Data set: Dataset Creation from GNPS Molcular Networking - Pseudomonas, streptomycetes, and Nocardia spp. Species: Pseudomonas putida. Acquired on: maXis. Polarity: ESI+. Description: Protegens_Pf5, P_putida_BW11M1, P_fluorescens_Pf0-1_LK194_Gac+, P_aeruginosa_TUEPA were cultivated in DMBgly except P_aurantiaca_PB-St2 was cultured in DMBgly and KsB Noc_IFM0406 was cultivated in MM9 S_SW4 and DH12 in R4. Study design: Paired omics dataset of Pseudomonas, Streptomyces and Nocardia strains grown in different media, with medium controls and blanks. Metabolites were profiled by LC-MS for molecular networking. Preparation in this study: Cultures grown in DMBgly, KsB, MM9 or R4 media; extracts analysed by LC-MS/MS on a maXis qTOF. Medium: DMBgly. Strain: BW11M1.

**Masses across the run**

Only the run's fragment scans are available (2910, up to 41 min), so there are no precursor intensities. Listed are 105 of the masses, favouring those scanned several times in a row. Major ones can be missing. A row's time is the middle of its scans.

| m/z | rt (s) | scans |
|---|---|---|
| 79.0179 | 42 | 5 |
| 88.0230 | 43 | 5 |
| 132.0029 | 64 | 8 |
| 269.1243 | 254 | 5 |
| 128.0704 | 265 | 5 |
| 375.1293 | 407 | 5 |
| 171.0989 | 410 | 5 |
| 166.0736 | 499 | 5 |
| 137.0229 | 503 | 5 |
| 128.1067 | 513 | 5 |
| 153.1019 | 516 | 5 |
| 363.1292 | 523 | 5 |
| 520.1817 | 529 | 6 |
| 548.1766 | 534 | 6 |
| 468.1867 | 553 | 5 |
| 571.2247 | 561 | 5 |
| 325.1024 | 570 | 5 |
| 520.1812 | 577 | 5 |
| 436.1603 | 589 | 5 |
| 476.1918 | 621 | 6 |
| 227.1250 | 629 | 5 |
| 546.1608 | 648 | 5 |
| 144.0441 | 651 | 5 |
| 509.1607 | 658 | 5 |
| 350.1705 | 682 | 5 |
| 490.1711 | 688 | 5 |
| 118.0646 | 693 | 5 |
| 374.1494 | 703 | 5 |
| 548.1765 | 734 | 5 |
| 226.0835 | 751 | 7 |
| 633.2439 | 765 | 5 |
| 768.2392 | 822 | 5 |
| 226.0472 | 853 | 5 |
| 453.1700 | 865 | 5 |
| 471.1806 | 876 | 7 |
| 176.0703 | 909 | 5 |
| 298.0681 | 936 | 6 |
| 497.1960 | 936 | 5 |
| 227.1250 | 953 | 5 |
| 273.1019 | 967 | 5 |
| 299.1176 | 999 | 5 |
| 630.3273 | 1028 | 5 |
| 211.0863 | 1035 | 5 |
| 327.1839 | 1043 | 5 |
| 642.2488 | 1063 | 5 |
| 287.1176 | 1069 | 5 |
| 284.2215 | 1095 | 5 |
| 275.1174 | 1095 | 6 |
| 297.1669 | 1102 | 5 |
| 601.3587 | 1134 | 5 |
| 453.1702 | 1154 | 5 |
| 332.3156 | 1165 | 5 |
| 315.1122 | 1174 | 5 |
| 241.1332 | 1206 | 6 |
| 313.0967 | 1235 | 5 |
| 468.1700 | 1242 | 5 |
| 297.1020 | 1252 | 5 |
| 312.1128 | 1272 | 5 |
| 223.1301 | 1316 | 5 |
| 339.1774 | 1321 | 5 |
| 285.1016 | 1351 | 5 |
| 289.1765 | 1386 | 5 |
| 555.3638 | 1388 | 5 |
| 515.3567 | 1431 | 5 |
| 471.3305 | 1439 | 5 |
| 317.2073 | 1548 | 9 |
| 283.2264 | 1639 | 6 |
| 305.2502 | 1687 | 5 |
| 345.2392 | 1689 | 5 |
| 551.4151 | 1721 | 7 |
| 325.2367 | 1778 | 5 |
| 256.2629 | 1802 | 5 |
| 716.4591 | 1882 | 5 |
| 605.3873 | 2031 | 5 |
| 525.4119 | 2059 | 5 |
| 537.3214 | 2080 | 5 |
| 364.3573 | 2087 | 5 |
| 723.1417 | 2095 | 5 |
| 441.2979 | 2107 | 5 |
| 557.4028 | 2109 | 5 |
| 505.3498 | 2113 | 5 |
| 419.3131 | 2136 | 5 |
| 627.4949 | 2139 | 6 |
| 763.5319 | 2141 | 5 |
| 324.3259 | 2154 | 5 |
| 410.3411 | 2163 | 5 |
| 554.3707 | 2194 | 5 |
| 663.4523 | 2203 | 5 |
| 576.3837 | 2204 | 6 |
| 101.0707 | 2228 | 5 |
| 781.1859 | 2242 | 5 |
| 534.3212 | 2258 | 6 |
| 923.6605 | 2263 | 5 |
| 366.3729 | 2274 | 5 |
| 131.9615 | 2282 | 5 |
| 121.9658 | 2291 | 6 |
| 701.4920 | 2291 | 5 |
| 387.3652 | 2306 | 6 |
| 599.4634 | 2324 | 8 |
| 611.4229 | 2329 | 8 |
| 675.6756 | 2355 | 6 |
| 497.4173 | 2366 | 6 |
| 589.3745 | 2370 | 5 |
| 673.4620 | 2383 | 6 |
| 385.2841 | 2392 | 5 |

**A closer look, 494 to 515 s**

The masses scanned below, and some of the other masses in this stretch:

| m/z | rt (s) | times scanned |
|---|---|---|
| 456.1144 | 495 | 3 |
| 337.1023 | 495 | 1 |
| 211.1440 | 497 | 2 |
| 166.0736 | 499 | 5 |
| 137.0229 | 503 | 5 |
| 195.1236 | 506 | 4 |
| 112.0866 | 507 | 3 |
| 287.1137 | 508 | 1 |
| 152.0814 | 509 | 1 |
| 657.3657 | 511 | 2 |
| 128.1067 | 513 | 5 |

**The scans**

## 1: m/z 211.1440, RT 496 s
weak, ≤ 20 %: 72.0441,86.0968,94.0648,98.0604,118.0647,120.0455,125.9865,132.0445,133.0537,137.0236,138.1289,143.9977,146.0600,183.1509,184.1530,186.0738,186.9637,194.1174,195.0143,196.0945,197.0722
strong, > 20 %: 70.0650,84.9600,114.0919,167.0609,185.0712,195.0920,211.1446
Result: Tentatively Cyclo(proline-leucine), CC(C)CC1NC(=O)C2CCCN2C1=O or a related isomer (C11H18N2O2, [M+H]+). Some main peaks are unassigned, so the spectrum may be mixed.

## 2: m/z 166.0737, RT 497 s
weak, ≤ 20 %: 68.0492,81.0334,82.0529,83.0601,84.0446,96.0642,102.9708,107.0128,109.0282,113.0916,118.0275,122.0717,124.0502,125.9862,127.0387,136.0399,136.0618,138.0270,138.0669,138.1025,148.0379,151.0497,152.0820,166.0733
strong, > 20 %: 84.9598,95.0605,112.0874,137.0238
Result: By mass alone: 95.0605 C5H7N2+. No formula scored well. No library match.

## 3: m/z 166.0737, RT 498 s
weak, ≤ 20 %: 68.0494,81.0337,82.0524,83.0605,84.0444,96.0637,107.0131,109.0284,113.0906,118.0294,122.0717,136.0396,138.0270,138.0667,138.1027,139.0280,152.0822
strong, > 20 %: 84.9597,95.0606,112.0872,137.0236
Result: By mass alone: 138.0667 C6H8N3O+, 109.0284 C6H5O2+, 95.0606 C5H7N2+. No formula scored well. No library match.

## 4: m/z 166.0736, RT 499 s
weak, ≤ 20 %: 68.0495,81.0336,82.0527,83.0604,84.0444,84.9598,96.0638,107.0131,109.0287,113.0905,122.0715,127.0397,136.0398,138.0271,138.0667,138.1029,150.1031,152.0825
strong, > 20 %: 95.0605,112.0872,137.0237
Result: By mass alone: 138.0667 C6H8N3O+, 109.0287 C6H5O2+, 95.0605 C5H7N2+. No formula scored well. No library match.

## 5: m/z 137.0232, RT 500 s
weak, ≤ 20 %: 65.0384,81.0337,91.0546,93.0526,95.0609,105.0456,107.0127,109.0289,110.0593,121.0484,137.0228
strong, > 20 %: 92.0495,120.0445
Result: Best ion formula, uncertain: C7H5O3+. Some main peaks are unassigned, so the spectrum may be mixed.

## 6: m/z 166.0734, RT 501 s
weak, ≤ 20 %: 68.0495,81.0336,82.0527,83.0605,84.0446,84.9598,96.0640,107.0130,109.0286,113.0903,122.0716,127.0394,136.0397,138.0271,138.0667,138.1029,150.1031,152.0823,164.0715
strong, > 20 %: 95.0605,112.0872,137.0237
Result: By mass alone: 138.0667 C6H8N3O+, 109.0286 C6H5O2+, 95.0605 C5H7N2+. No formula scored well. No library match.

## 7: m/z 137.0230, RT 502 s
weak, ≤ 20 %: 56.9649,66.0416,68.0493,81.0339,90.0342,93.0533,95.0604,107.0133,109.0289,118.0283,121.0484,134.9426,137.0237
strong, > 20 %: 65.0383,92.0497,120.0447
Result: Best ion formula, uncertain: C7H5O3+. Some main peaks are unassigned, so the spectrum may be mixed.

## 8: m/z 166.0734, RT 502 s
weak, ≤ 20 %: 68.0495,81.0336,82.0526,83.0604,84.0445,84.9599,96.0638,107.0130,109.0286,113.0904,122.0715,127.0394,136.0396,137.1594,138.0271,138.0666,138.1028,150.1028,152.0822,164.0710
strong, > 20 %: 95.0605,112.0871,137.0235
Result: By mass alone: 138.0666 C6H8N3O+, 109.0286 C6H5O2+, 95.0605 C5H7N2+. No formula scored well. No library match.

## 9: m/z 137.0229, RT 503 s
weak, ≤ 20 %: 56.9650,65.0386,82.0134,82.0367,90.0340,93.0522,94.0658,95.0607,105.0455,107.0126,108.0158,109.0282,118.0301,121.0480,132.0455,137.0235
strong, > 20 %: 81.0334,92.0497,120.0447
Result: Best ion formula, uncertain: C7H5O3+. Some main peaks are unassigned, so the spectrum may be mixed.

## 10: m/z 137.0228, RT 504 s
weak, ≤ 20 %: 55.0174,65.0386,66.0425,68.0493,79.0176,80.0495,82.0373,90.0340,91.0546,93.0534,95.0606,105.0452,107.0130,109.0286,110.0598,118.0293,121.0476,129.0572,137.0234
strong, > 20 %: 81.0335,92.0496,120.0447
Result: Best ion formula, uncertain: C7H5O3+. Some main peaks are unassigned, so the spectrum may be mixed.

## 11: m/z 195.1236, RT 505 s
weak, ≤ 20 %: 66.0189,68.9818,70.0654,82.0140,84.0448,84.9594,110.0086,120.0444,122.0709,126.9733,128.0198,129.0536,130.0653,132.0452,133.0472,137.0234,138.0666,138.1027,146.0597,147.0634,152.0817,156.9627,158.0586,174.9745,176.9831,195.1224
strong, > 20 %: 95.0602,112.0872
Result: By mass alone: 152.0817 C7H10N3O+, 138.1027 C7H12N3+, 138.0666 C6H8N3O+, 122.0709 C6H8N3+, 112.0872 C5H10N3+, 95.0602 C5H7N2+, 84.0448 C4H6NO+, 70.0654 C4H8N+. Formula candidates: C9H15N4O+, score 0.46. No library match.

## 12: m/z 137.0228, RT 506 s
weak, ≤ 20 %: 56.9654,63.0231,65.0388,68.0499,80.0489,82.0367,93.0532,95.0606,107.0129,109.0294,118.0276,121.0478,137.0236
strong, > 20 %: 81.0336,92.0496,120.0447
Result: Best ion formula, uncertain: C7H5O3+. Some main peaks are unassigned, so the spectrum may be mixed.

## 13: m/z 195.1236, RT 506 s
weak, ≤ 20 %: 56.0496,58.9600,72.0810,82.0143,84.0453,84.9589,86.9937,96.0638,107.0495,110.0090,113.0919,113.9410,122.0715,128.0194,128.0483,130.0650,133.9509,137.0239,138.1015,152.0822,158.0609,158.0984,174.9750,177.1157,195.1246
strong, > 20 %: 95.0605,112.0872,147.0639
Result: By mass alone: 152.0822 C7H10N3O+, 112.0872 C5H10N3+, 95.0605 C5H7N2+, 72.0810 C4H10N+, 56.0496 C3H6N+. Formula candidates: C9H15N4O+, score 0.46. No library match.

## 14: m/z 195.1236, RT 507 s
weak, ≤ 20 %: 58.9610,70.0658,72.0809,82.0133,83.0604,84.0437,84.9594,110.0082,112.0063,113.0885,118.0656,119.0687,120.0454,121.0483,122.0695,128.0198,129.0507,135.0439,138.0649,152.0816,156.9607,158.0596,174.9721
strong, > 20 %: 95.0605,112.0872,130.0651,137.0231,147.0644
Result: By mass alone: 152.0816 C7H10N3O+, 118.0656 C8H8N+, 112.0872 C5H10N3+, 95.0605 C5H7N2+, 83.0604 C4H7N2+, 72.0809 C4H10N+, 70.0658 C4H8N+. No formula scored well. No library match.

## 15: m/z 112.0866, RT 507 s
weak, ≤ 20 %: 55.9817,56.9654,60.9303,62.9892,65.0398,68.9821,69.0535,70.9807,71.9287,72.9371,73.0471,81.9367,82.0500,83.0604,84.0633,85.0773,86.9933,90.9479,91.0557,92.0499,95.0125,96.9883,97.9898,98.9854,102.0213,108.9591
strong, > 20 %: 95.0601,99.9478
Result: Likely formula C5H9N3 ([M+H]+, ion C5H10N3+). (p = 0.85).
Candidates for C5H9N3 [M+H]+, with the chance of each: Betazole, NCCc1ccn[nH]1 0.10; Histamine, NCCc1c[nH]cn1 0.05; something else 0.85
Peak assignments: 83.0604 C4H7N2+ (loss of CH3N); 95.0601 C5H7N2+ (loss of NH3)

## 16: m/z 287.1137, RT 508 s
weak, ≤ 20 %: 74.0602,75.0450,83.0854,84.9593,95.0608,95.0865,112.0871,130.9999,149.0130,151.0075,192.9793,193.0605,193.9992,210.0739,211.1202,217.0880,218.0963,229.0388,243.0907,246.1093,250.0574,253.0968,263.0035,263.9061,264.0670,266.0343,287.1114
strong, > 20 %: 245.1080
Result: By mass alone: 112.0871 C5H10N3+, 95.0608 C5H7N2+, 74.0602 C3H8NO+. No formula scored well. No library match.

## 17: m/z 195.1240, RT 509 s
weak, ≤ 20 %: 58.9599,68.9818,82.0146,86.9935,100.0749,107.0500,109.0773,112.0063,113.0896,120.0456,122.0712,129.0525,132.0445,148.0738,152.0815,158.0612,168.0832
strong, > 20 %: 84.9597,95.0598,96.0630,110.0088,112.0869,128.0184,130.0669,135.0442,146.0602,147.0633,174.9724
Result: By mass alone: 152.0815 C7H10N3O+, 122.0712 C6H8N3+, 112.0869 C5H10N3+. No formula scored well. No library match.

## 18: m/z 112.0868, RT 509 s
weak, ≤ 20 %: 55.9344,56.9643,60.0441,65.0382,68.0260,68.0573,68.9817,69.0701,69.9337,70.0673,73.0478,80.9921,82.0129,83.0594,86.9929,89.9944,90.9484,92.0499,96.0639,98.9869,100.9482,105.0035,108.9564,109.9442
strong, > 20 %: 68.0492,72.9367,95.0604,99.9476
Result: Composition C5H10N3+; not identified further. This scan alone may not settle the call.

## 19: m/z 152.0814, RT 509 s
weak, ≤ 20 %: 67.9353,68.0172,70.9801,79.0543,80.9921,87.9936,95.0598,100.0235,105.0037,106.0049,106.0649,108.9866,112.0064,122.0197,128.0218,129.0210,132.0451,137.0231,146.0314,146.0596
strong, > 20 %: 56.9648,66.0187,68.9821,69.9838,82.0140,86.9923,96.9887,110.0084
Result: By mass alone: 106.0649 C7H8N+, 79.0543 C6H7+. No formula scored well. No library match.

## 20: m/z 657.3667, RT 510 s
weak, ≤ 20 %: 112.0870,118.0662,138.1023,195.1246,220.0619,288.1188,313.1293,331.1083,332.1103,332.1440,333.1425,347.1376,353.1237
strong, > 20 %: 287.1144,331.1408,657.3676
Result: Best ion formula, uncertain: C28H58NaO15+. This ion alone may not settle the call.

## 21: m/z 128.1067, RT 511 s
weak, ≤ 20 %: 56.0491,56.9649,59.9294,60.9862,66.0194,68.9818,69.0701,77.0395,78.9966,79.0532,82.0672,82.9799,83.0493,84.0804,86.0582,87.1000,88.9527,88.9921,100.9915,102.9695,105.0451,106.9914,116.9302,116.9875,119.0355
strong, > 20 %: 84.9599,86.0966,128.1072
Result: Likely formula C7H13NO ([M+H]+, ion C7H14NO+). (p = 0.94). Class: Piperidines.
Candidates for C7H13NO [M+H]+, with the chance of each: 1-acetylpiperidine, CC(=O)N1CCCCC1 0.44; something else 0.56
Peak assignments: 56.0491 C3H6N+ (loss of C4H8O); 69.0701 C5H9+ (loss of C2H5NO); 84.0804 C5H10N+ (loss of C2H4O); 86.0966 C5H12N+ (loss of C2H2O); 128.1072 precursor

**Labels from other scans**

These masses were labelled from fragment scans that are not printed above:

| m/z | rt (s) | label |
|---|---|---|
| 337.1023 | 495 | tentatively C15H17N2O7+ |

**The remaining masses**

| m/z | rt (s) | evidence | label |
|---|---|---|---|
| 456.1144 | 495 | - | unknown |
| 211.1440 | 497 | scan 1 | tentatively Cyclo(proline-leucine) or an isomer, C11H18N2O2 [M+H]+ (the spectrum may be mixed) |
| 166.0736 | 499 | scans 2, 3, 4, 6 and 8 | unknown |
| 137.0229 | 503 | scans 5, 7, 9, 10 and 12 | tentatively C7H5O3+ (the spectrum may be mixed) |
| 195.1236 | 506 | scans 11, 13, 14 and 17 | unknown |
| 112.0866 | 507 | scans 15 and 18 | probably C5H9N3 [M+H]+ |
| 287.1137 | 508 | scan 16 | unknown |
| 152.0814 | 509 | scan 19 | unknown |
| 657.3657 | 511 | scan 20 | tentatively C28H58NaO15+ |
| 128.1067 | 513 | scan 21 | probably C7H13NO [M+H]+ |